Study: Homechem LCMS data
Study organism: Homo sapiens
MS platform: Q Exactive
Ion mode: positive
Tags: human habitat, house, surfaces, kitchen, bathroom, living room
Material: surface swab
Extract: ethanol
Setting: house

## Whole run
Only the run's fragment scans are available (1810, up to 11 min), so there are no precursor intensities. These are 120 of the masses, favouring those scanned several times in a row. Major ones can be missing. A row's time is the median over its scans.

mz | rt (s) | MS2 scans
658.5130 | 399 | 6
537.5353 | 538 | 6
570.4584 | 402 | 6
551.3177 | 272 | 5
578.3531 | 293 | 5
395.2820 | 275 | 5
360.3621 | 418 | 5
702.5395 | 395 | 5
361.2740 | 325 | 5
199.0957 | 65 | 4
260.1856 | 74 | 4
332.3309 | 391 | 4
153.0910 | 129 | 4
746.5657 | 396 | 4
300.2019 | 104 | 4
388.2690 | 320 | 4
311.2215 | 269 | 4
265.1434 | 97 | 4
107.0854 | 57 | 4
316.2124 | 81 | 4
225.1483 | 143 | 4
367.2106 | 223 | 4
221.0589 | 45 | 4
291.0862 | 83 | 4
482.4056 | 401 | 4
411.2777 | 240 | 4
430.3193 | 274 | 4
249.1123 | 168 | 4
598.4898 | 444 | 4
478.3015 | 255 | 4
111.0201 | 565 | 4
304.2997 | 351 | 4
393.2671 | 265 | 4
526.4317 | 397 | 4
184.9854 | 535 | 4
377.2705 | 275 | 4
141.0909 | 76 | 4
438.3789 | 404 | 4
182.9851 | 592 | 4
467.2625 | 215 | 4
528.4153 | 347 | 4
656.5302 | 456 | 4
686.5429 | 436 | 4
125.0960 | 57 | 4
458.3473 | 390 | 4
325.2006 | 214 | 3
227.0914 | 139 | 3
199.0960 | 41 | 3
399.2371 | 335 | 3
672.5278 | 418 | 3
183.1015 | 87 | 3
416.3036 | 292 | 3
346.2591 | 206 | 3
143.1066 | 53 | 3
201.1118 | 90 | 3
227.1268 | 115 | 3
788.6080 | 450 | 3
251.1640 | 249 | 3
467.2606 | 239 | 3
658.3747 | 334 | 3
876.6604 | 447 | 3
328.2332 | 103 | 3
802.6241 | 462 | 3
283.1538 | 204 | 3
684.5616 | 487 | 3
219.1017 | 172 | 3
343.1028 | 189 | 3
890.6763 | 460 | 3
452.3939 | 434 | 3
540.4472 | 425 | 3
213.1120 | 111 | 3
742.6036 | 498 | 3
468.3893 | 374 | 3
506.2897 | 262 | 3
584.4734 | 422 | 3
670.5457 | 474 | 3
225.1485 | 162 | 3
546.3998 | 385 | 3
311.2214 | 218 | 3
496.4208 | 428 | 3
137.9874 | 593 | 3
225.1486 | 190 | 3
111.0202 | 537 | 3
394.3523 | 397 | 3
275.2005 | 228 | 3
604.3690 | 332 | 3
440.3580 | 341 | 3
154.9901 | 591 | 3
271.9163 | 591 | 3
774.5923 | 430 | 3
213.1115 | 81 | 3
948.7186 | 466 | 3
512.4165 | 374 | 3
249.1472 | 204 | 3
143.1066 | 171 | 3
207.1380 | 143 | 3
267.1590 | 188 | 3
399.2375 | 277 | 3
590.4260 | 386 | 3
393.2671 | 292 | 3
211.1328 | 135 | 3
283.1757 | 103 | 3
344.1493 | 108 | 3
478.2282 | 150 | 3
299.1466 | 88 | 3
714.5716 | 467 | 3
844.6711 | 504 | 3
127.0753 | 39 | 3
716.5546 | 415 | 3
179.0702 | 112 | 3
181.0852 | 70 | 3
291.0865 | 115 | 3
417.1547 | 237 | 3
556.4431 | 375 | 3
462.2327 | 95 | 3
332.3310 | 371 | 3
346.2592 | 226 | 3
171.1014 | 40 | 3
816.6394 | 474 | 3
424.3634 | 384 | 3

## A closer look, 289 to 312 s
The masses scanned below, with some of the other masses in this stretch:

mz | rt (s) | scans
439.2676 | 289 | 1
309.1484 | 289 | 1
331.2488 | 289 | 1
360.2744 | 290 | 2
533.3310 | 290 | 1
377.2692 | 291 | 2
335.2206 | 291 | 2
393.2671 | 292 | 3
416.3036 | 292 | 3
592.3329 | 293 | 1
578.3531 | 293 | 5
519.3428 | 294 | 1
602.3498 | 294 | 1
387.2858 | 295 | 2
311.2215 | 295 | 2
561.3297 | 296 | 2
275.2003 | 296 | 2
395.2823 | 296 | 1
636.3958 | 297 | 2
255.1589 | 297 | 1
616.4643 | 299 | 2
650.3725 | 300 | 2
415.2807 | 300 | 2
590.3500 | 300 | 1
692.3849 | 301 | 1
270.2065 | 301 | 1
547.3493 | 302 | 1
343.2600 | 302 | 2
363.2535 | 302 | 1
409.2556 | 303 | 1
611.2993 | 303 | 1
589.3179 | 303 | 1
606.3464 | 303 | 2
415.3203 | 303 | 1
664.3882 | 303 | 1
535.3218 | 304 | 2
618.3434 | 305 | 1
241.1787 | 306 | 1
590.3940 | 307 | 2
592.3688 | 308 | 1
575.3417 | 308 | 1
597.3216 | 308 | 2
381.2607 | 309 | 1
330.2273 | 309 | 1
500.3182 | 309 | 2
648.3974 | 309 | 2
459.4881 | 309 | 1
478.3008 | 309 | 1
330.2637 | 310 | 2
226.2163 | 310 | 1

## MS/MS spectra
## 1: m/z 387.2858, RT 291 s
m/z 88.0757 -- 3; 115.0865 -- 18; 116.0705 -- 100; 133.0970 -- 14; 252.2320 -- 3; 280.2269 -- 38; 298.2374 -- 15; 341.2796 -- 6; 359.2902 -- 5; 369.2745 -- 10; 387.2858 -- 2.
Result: Tentative composition C20H39N2O5+.
Candidates for C20H38N2O5 [M+H]+, with the chance of each:
  NCCCC(NC(=O)CCCCCCCCCCCCCC(=O)O)C(=O)O (in silico), p=0.15
  other, p=0.85
Fragment ions:
  115.0865 C5H11N2O+
  116.0705 C5H10NO2+
  133.0970 C5H13N2O2+
  280.2269 C17H30NO2+ (C3H9NO3 lost)
  298.2374 C17H32NO3+ (C3H7NO2 lost)
  341.2796 C19H37N2O3+ (CH2O2 lost)
  359.2902 C19H39N2O4+ (CO lost)
  369.2745 C20H37N2O4+ (H2O lost)
  387.2858 C20H39N2O5+ precursor

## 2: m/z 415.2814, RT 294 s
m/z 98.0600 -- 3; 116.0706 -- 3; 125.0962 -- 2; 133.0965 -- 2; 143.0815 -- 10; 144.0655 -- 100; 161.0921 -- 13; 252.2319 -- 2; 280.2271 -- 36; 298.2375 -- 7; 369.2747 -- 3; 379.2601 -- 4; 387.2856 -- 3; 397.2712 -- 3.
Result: Ion C21H39N2O6+, likely [M+H]+ of C21H38N2O6; structure open. This scan alone may not settle the call.
Fragment ions:
  143.0815 C6H11N2O2+
  144.0655 C6H10NO3+
  161.0921 C6H13N2O3+
  280.2271 C17H30NO2+ (C4H9NO4 lost)
  298.2375 C17H32NO3+ (C4H7NO3 lost)
  379.2601 C21H35N2O4+ (2 H2O lost)

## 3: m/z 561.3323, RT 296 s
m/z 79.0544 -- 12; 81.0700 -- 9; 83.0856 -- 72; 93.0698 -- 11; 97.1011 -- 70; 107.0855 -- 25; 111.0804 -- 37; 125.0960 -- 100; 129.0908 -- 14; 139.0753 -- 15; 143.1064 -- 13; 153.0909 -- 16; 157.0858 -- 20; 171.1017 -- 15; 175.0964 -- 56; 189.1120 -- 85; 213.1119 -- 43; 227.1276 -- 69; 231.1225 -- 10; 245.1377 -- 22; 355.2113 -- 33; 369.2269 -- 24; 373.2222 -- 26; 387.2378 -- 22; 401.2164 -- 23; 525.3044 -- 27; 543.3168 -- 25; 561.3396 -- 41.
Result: Low-mass fragments fit 171.1017 C9H15O3+, 157.0858 C8H13O3+, 143.1064 C8H15O2+, 129.0908 C7H13O2+, 125.0960 C8H13O+, 111.0804 C7H11O+, 107.0855 C8H11+, 97.1011 C7H13+, 93.0698 C7H9+, 83.0856 C6H11+, 81.0700 C6H9+, 79.0544 C6H7+.

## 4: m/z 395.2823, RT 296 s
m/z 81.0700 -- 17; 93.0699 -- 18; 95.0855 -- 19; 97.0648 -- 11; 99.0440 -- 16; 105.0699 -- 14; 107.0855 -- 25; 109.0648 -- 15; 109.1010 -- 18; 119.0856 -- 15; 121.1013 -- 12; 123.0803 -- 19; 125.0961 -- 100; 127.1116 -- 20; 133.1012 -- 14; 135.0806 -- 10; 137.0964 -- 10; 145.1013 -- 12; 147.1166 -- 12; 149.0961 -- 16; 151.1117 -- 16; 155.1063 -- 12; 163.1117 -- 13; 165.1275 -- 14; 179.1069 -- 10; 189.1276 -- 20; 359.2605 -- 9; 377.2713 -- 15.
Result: Losses from the precursor: H2O to 377.2713. Tentative formulas, best first: C20H43O5S+ 0.62. Top candidate: [M+H]+ of C20H42O5S. Under C20H43O5S+: assigned ions: 377.2713 C20H41O4S+, 359.2605 C20H39O3S+, 189.1276 C13H17O+, 179.1069 C11H15O2+, 165.1275 C11H17O+, 163.1117 C11H15O+, 155.1063 C9H15O2+, 151.1117 C10H15O+, 149.0961 C10H13O+, 147.1166 C11H15+, 145.1013 C11H13+, 137.0964 C9H13O+, 135.0806 C9H11O+, 133.1012 C10H13+, 127.1116 C8H15O+, 125.0961 C8H13O+, 123.0803 C8H11O+, 121.1013 C9H13+, 119.0856 C9H11+, 109.1010 C8H13+, 109.0648 C7H9O+, 107.0855 C8H11+, 105.0699 C8H9+, 99.0440 C5H7O2+, 97.0648 C6H9O+, 95.0855 C7H11+, 93.0699 C7H9+, 81.0700 C6H9+.

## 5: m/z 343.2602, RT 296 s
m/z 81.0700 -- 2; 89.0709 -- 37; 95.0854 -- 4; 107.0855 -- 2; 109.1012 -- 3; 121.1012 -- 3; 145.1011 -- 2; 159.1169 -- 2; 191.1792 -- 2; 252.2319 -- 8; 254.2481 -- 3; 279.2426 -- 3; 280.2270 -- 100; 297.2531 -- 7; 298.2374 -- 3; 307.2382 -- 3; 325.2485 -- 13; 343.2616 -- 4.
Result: Losses from the precursor: H2O to 325.2485. Tentative formulas, best first: C18H35N2O4+ 0.82. Top candidate: [M+H]+ of C18H34N2O4. Under C18H35N2O4+: peaks explained: 325.2485 C18H33N2O3+, 297.2531 C17H33N2O2+, 280.2270 C17H30NO2+, 252.2319 C16H30NO+, 89.0709 C3H9N2O+.

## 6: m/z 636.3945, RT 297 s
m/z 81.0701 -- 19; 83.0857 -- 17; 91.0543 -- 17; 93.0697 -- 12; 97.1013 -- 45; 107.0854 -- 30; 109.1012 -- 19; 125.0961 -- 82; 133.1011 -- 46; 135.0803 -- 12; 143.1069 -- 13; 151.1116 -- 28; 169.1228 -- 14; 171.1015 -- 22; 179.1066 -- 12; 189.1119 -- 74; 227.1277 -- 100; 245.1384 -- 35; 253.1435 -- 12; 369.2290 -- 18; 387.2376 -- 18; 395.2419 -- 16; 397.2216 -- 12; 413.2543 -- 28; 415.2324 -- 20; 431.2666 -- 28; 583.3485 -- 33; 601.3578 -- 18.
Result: Tentative composition C31H58NO12+.
Fragment ions:
  81.0701 C6H9+
  83.0857 C6H11+
  91.0543 C7H7+
  93.0697 C7H9+
  97.1013 C7H13+
  107.0854 C8H11+
  109.1012 C8H13+
  125.0961 C8H13O+
  133.1011 C10H13+
  135.0803 C9H11O+
  143.1069 C8H15O2+
  151.1116 C10H15O+
  169.1228 C10H17O2+
  171.1015 C9H15O3+
  179.1066 C11H15O2+
  189.1119 C9H17O4+
  227.1277 C12H19O4+
  245.1384 C12H21O5+
  253.1435 C14H21O4+
  387.2376 C20H35O7+
  413.2543 C22H37O7+
  415.2324 C21H35O8+
  583.3485 C31H51O10+ (2 H2O + NH3 lost)
  601.3578 C31H53O11+ (H2O + NH3 lost)

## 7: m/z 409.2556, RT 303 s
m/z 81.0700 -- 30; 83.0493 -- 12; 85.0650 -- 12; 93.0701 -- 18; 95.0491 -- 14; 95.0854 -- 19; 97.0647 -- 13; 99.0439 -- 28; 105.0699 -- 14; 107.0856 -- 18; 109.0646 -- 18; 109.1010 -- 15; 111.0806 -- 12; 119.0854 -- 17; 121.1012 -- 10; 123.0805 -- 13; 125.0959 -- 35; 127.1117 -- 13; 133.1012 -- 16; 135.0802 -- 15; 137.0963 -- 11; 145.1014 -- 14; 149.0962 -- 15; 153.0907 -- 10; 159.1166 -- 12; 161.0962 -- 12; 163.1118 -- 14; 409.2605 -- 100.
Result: Low-mass fragments fit 163.1118 C11H15O+, 159.1166 C12H15+, 149.0962 C10H13O+, 145.1014 C11H13+, 137.0963 C9H13O+, 135.0802 C9H11O+, 133.1012 C10H13+, 127.1117 C8H15O+, 125.0959 C8H13O+, 123.0805 C8H11O+, 121.1012 C9H13+, 119.0854 C9H11+, 111.0806 C7H11O+, 109.1010 C8H13+, 109.0646 C7H9O+, 107.0856 C8H11+, 105.0699 C8H9+, 99.0439 C5H7O2+, 97.0647 C6H9O+, 95.0854 C7H11+, 95.0491 C6H7O+, 93.0701 C7H9+, 85.0650 C5H9O+, 83.0493 C5H7O+, 81.0700 C6H9+. Tentative formulas, best first: C21H36F3O4+ 0.25; C21H38NaO6+ 0.11. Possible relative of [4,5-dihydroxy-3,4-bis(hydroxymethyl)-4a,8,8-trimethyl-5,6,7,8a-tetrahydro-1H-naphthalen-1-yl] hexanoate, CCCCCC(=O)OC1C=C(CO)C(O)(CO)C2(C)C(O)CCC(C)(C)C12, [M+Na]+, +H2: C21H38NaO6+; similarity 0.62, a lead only.

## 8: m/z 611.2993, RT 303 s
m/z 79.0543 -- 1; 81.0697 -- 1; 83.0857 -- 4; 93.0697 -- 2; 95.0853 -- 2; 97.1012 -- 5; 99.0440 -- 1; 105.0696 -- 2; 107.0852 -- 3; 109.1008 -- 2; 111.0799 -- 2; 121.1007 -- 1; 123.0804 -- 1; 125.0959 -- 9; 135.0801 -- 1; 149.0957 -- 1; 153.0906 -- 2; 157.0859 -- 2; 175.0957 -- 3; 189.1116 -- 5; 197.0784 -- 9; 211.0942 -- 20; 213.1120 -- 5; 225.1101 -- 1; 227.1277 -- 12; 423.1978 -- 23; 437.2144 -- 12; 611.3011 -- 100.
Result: Low-mass fragments fit 157.0859 C8H13O3+, 125.0959 C8H13O+, 123.0804 C8H11O+, 121.1007 C9H13+, 109.1008 C8H13+, 107.0852 C8H11+, 105.0696 C8H9+, 99.0440 C5H7O2+, 97.1012 C7H13+, 95.0853 C7H11+, 93.0697 C7H9+, 83.0857 C6H11+, 81.0697 C6H9+, 79.0543 C6H7+.

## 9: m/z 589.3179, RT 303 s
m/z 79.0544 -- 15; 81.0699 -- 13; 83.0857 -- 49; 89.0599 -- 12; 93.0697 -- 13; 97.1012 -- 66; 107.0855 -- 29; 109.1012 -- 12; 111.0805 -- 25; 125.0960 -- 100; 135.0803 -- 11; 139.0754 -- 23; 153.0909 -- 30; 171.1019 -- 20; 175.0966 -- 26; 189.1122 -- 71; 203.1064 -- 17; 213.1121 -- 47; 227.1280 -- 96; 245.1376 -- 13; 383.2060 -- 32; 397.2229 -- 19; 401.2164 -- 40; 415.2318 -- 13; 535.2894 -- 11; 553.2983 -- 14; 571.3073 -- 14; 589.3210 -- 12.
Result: Tentative composition C29H49O12+.
Fragment ions:
  79.0544 C6H7+
  81.0699 C6H9+
  83.0857 C6H11+
  89.0599 C4H9O2+
  93.0697 C7H9+
  97.1012 C7H13+
  107.0855 C8H11+
  109.1012 C8H13+
  111.0805 C7H11O+
  125.0960 C8H13O+
  135.0803 C9H11O+
  139.0754 C8H11O2+
  153.0909 C9H13O2+
  171.1019 C9H15O3+
  175.0966 C8H15O4+
  189.1122 C9H17O4+
  203.1064 C13H15O2+
  213.1121 C11H17O4+
  227.1280 C12H19O4+
  245.1376 C12H21O5+
  383.2060 C20H31O7+
  397.2229 C21H33O7+ (C8H16O5 lost)
  401.2164 C20H33O8+ (C9H16O4 lost)
  415.2318 C21H35O8+ (C8H14O4 lost)
  535.2894 C29H43O9+ (3 H2O lost)
  553.2983 C29H45O10+ (2 H2O lost)
  589.3210 C29H49O12+ precursor

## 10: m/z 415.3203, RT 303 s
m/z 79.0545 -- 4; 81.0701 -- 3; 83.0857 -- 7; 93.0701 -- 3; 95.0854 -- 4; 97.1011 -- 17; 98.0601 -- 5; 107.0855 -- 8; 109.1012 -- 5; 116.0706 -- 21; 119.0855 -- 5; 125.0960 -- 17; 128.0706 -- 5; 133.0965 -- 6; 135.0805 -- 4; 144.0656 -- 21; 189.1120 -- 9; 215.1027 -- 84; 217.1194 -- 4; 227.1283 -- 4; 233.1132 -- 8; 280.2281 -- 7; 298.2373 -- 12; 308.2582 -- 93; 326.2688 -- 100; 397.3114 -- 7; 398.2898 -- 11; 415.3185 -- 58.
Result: Low-mass fragments fit 144.0656 C6H10NO3+, 133.0965 C5H13N2O2+, 125.0960 C8H13O+, 116.0706 C5H10NO2+, 109.1012 C8H13+, 107.0855 C8H11+, 97.1011 C7H13+, 83.0857 C6H11+.

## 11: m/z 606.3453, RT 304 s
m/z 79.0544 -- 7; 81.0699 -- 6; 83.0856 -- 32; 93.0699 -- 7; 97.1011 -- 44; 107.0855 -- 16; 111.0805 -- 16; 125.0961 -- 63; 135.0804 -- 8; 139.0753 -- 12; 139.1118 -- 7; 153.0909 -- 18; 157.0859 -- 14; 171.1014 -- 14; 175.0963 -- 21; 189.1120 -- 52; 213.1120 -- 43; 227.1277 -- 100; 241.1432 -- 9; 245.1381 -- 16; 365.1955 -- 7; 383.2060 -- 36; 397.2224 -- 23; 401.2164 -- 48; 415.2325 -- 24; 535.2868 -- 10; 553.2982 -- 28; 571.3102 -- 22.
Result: Tentative composition C29H52NO12+.
Fragment ions:
  79.0544 C6H7+
  81.0699 C6H9+
  83.0856 C6H11+
  93.0699 C7H9+
  97.1011 C7H13+
  107.0855 C8H11+
  111.0805 C7H11O+
  125.0961 C8H13O+
  135.0804 C9H11O+
  139.0753 C8H11O2+
  139.1118 C9H15O+
  153.0909 C9H13O2+
  157.0859 C8H13O3+
  171.1014 C9H15O3+
  175.0963 C8H15O4+
  189.1120 C9H17O4+
  213.1120 C11H17O4+
  227.1277 C12H19O4+
  241.1432 C13H21O4+
  245.1381 C12H21O5+
  383.2060 C20H31O7+
  397.2224 C21H33O7+
  401.2164 C20H33O8+
  415.2325 C21H35O8+ (C8H17NO4 lost)
  553.2982 C29H45O10+ (2 H2O + NH3 lost)
  571.3102 C29H47O11+ (H2O + NH3 lost)

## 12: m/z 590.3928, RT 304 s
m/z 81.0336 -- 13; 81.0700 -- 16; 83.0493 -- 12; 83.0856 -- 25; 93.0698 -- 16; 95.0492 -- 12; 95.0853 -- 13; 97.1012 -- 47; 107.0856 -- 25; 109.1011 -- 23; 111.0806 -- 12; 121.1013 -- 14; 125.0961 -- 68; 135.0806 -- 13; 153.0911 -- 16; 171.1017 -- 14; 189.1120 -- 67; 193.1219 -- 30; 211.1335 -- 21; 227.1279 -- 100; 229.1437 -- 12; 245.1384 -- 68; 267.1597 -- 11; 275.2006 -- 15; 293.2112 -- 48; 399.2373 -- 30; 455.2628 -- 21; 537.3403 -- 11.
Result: Low-mass fragments fit 171.1017 C9H15O3+, 135.0806 C9H11O+, 125.0961 C8H13O+, 121.1013 C9H13+, 111.0806 C7H11O+, 109.1011 C8H13+, 107.0856 C8H11+, 97.1012 C7H13+, 95.0853 C7H11+, 95.0492 C6H7O+, 93.0698 C7H9+, 83.0856 C6H11+, 83.0493 C5H7O+, 81.0700 C6H9+, 81.0336 C5H5O+.

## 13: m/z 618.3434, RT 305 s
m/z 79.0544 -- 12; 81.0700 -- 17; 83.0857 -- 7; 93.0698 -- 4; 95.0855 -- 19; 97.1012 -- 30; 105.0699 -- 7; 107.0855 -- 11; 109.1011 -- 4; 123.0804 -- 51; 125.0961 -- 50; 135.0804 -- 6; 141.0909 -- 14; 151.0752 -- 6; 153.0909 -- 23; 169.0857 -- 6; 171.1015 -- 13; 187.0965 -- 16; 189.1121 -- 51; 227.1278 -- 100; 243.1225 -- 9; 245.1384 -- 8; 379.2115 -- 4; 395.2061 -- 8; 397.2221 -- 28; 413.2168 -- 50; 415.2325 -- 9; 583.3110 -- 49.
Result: Low-mass fragments fit 171.1015 C9H15O3+, 141.0909 C8H13O2+, 135.0804 C9H11O+, 125.0961 C8H13O+, 123.0804 C8H11O+, 107.0855 C8H11+, 105.0699 C8H9+, 97.1012 C7H13+, 95.0855 C7H11+, 83.0857 C6H11+, 81.0700 C6H9+, 79.0544 C6H7+.

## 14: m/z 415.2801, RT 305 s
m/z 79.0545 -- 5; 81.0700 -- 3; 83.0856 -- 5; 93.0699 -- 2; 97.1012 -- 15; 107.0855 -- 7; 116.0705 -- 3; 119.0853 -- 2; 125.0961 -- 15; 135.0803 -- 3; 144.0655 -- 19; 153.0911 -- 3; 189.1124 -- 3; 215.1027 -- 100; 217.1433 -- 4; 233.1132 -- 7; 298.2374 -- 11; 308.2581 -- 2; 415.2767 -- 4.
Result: Ion C21H39N2O6+, likely [M+H]+ of C21H38N2O6; structure open.
Fragment ions:
  79.0545 C6H7+
  83.0856 C6H11+
  97.1012 C7H13+
  107.0855 C8H11+
  125.0961 C8H13O+
  144.0655 C6H10NO3+
  215.1027 C9H15N2O4+
  217.1433 C11H21O4+ (C10H18N2O2 lost)
  233.1132 C9H17N2O5+ (C12H22O lost)
  298.2374 C17H32NO3+ (C4H7NO3 lost)
  415.2767 C21H39N2O6+ precursor

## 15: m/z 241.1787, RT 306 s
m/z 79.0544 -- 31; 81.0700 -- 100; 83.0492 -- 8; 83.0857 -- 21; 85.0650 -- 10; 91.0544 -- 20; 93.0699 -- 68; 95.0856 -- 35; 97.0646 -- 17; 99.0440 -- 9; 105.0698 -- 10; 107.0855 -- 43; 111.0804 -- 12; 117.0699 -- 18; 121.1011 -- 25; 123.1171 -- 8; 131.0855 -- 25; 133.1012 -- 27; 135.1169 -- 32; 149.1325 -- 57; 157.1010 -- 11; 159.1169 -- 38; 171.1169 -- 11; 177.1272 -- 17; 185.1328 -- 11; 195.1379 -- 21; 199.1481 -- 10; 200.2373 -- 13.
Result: A weak lead: FA 12:2;O ethyl ester, C14H24O3, [M+H]+.
Fragment ions:
  79.0544 C6H7+ (C8H18O3 lost)
  81.0700 C6H9+ (C8H16O3 lost)
  83.0492 C5H7O+ (C9H18O2 lost)
  83.0857 C6H11+ (C8H14O3 lost)
  85.0650 C5H9O+ (C9H16O2 lost)
  91.0544 C7H7+
  93.0699 C7H9+ (C7H16O3 lost)
  95.0856 C7H11+ (C7H14O3 lost)
  97.0646 C6H9O+ (C8H16O2 lost)
  99.0440 C5H7O2+ (C9H18O lost)
  105.0698 C8H9+
  107.0855 C8H11+ (C6H14O3 lost)
  111.0804 C7H11O+ (C7H14O2 lost)
  117.0699 C9H9+
  121.1011 C9H13+ (C5H12O3 lost)
  123.1171 C9H15+ (C5H10O3 lost)
  131.0855 C10H11+
  135.1169 C10H15+ (C4H10O3 lost)
  149.1325 C11H17+ (C3H8O3 lost)
  157.1010 C12H13+
  159.1169 C12H15+
  171.1169 C13H15+
  177.1272 C12H17O+
  195.1379 C12H19O2+ (C2H6O lost)

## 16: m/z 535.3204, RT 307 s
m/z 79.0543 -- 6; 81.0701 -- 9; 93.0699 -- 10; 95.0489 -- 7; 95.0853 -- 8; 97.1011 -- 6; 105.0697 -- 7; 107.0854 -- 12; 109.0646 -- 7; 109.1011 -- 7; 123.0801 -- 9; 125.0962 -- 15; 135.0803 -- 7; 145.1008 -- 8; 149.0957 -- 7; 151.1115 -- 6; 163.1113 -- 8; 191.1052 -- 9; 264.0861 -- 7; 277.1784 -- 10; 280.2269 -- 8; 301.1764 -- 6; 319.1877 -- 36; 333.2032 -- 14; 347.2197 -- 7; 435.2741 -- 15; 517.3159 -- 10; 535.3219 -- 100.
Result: Low-mass fragments fit 151.1115 C10H15O+, 145.1008 C11H13+, 135.0803 C9H11O+, 125.0962 C8H13O+, 123.0801 C8H11O+, 109.1011 C8H13+, 109.0646 C7H9O+, 107.0854 C8H11+, 105.0697 C8H9+, 97.1011 C7H13+, 95.0853 C7H11+, 95.0489 C6H7O+, 93.0699 C7H9+, 81.0701 C6H9+, 79.0543 C6H7+.

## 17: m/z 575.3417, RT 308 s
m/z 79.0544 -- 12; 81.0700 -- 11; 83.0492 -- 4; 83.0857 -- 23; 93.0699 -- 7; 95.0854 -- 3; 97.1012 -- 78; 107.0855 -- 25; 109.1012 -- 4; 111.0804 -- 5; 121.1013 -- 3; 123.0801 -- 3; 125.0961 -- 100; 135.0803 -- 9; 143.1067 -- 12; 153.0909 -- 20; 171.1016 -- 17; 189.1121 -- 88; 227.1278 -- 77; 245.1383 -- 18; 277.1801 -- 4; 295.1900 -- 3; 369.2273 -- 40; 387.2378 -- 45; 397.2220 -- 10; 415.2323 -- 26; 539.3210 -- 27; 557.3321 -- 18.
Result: Tentative composition C29H51O11+.
Fragment ions:
  79.0544 C6H7+
  81.0700 C6H9+
  83.0857 C6H11+
  93.0699 C7H9+
  97.1012 C7H13+
  107.0855 C8H11+
  111.0804 C7H11O+
  125.0961 C8H13O+
  135.0803 C9H11O+
  143.1067 C8H15O2+
  153.0909 C9H13O2+
  171.1016 C9H15O3+
  189.1121 C9H17O4+
  227.1278 C12H19O4+
  245.1383 C12H21O5+
  277.1801 C17H25O3+
  369.2273 C20H33O6+
  387.2378 C20H35O7+ (C9H16O4 lost)
  397.2220 C21H33O7+ (C8H18O4 lost)
  415.2323 C21H35O8+ (C8H16O3 lost)
  539.3210 C29H47O9+ (2 H2O lost)
  557.3321 C29H49O10+ (H2O lost)

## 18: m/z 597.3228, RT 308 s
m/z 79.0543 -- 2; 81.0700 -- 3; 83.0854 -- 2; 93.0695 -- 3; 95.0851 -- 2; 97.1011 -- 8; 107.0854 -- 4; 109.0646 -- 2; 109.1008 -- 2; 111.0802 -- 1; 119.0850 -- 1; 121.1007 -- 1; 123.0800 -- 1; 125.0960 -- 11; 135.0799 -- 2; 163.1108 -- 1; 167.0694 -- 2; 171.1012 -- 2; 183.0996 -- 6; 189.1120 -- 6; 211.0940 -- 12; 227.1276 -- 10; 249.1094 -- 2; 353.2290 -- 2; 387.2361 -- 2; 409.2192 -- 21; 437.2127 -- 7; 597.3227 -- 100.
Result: Tentative composition C29H50NaO11+.
Fragment ions:
  79.0543 C6H7+
  81.0700 C6H9+
  83.0854 C6H11+
  93.0695 C7H9+
  95.0851 C7H11+
  97.1011 C7H13+
  107.0854 C8H11+
  109.0646 C7H9O+
  109.1008 C8H13+
  111.0802 C7H11O+
  119.0850 C9H11+
  121.1007 C9H13+
  123.0800 C8H11O+
  125.0960 C8H13O+
  135.0799 C9H11O+
  163.1108 C11H15O+
  167.0694 C9H11O3+
  171.1012 C9H15O3+
  183.0996 C8H16NaO3+
  189.1120 C9H17O4+
  211.0940 C9H16NaO4+
  227.1276 C12H19O4+
  249.1094 C12H18NaO4+
  353.2290 C18H34NaO5+
  409.2192 C20H34NaO7+ (C9H16O4 lost)
  437.2127 C21H34NaO8+ (C8H16O3 lost)
  597.3227 C29H50NaO11+ precursor

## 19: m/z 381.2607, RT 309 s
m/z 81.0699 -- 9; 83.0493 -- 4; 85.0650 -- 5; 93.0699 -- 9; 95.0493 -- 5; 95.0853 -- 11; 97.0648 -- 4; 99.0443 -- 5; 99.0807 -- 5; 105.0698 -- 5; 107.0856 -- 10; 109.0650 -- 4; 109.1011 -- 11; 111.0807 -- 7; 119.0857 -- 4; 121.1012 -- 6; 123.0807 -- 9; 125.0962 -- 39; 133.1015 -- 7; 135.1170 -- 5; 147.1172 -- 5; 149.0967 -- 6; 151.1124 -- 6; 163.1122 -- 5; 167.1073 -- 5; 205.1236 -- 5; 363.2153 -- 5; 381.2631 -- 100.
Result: Low-mass fragments fit 163.1122 C11H15O+, 149.0967 C10H13O+, 147.1172 C11H15+, 135.1170 C10H15+, 133.1015 C10H13+, 125.0962 C8H13O+, 123.0807 C8H11O+, 121.1012 C9H13+, 119.0857 C9H11+, 111.0807 C7H11O+, 109.1011 C8H13+, 109.0650 C7H9O+, 107.0856 C8H11+, 105.0698 C8H9+, 99.0807 C6H11O+, 99.0443 C5H7O2+, 97.0648 C6H9O+, 95.0853 C7H11+, 95.0493 C6H7O+, 93.0699 C7H9+, 85.0650 C5H9O+, 83.0493 C5H7O+, 81.0699 C6H9+.

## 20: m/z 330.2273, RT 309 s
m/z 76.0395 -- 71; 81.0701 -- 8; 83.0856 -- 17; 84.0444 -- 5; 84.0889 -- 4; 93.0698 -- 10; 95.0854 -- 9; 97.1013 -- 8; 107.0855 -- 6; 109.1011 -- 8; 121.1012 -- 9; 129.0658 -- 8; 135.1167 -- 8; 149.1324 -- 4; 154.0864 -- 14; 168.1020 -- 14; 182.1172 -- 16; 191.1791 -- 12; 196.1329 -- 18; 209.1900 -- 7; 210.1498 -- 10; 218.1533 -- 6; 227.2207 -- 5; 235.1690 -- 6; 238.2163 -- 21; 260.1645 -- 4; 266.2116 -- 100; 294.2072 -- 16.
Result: A weak lead: FA 15:1;O2 amide of glycine, C17H31NO5, [M+H]+.
Fragment ions:
  76.0395 C2H6NO2+
  81.0701 C6H9+
  83.0856 C6H11+
  84.0444 C4H6NO+
  93.0698 C7H9+
  95.0854 C7H11+
  97.1013 C7H13+
  107.0855 C8H11+
  109.1011 C8H13+
  121.1012 C9H13+
  135.1167 C10H15+ (C7H17NO5 lost)
  154.0864 C8H12NO2+ (C9H20O3 lost)
  168.1020 C9H14NO2+ (C8H18O3 lost)
  182.1172 C10H16NO2+ (C7H16O3 lost)
  191.1791 C14H23+ (C3H9NO5 lost)
  196.1329 C11H18NO2+ (C6H14O3 lost)
  209.1900 C14H25O+ (C3H7NO4 lost)
  218.1533 C14H20NO+
  235.1690 C15H23O2+
  238.2163 C15H28NO+ (C2H4O4 lost)
  266.2116 C16H28NO2+ (CH2O2 + H2O lost)
  294.2072 C17H28NO3+ (2 H2O lost)

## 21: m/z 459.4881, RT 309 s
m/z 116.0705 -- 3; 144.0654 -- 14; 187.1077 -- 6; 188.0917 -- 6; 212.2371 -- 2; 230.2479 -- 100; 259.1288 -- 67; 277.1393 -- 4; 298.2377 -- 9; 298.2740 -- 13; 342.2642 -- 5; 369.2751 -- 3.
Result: Tentative composition C28H63N2O2+. This scan alone may not settle the call.
Fragment ions:
  230.2479 C14H32NO+

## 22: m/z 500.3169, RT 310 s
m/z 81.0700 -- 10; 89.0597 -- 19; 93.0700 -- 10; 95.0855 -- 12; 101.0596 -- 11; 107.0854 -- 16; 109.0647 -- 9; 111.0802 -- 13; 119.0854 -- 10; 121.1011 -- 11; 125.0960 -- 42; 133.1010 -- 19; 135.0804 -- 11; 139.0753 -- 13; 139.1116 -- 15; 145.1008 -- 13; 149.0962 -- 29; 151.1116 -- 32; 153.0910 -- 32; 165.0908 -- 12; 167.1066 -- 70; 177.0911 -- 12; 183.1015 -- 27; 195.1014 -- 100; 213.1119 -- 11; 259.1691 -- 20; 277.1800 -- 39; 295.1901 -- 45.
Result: Low-mass fragments fit 151.1116 C10H15O+, 149.0962 C10H13O+, 145.1008 C11H13+, 139.1116 C9H15O+, 135.0804 C9H11O+, 133.1010 C10H13+, 125.0960 C8H13O+, 121.1011 C9H13+, 119.0854 C9H11+, 111.0802 C7H11O+, 109.0647 C7H9O+, 107.0854 C8H11+, 101.0596 C5H9O2+, 95.0855 C7H11+, 93.0700 C7H9+, 89.0597 C4H9O2+, 81.0700 C6H9+.

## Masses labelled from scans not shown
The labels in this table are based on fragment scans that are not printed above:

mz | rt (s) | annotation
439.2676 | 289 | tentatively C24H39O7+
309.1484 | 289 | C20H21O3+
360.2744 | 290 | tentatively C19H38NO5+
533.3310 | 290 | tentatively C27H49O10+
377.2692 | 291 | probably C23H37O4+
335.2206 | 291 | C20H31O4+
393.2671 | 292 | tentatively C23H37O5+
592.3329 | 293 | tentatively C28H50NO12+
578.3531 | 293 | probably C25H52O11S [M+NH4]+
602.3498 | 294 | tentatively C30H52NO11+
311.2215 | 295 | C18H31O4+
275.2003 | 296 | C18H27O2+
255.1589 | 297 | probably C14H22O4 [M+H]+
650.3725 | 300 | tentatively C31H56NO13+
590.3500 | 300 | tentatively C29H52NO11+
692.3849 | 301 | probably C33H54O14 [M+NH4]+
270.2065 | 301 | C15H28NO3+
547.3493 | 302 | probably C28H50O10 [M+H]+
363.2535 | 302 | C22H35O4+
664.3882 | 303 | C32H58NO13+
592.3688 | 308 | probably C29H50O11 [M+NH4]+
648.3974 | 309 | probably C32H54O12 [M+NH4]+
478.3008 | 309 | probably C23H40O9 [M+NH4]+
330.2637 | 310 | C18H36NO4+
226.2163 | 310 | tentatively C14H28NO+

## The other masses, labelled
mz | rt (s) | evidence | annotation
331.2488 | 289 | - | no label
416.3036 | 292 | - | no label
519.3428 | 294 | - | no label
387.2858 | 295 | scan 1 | tentatively C20H39N2O5+
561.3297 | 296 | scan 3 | no label
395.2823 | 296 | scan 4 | no label
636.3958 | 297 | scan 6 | tentatively C31H58NO12+
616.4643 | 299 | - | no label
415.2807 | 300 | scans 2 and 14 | probably C21H38N2O6 [M+H]+
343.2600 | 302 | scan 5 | no label
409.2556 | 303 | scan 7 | no label
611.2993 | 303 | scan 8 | no label
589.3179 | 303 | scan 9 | tentatively C29H49O12+
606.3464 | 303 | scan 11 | tentatively C29H52NO12+
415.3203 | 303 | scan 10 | no label
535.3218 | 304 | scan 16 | no label
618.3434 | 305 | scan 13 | no label
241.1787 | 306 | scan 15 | tentatively FA 12:2;O ethyl ester, C14H24O3 [M+H]+
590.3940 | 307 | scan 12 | no label
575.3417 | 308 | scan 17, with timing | probably [M+H]+ of the molecule that gives 592.3688 (C29H50O11)
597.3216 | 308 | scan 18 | tentatively C29H50NaO11+
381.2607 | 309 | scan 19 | no label
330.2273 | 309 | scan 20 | tentatively FA 15:1;O2 amide of glycine, C17H31NO5 [M+H]+
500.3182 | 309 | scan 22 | no label
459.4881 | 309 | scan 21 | tentatively C28H63N2O2+

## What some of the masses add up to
- At 308 s, 2 masses probably come from one molecule, C29H50O11: 592.3688 [M+NH4]+ and 575.3417 [M+H]+.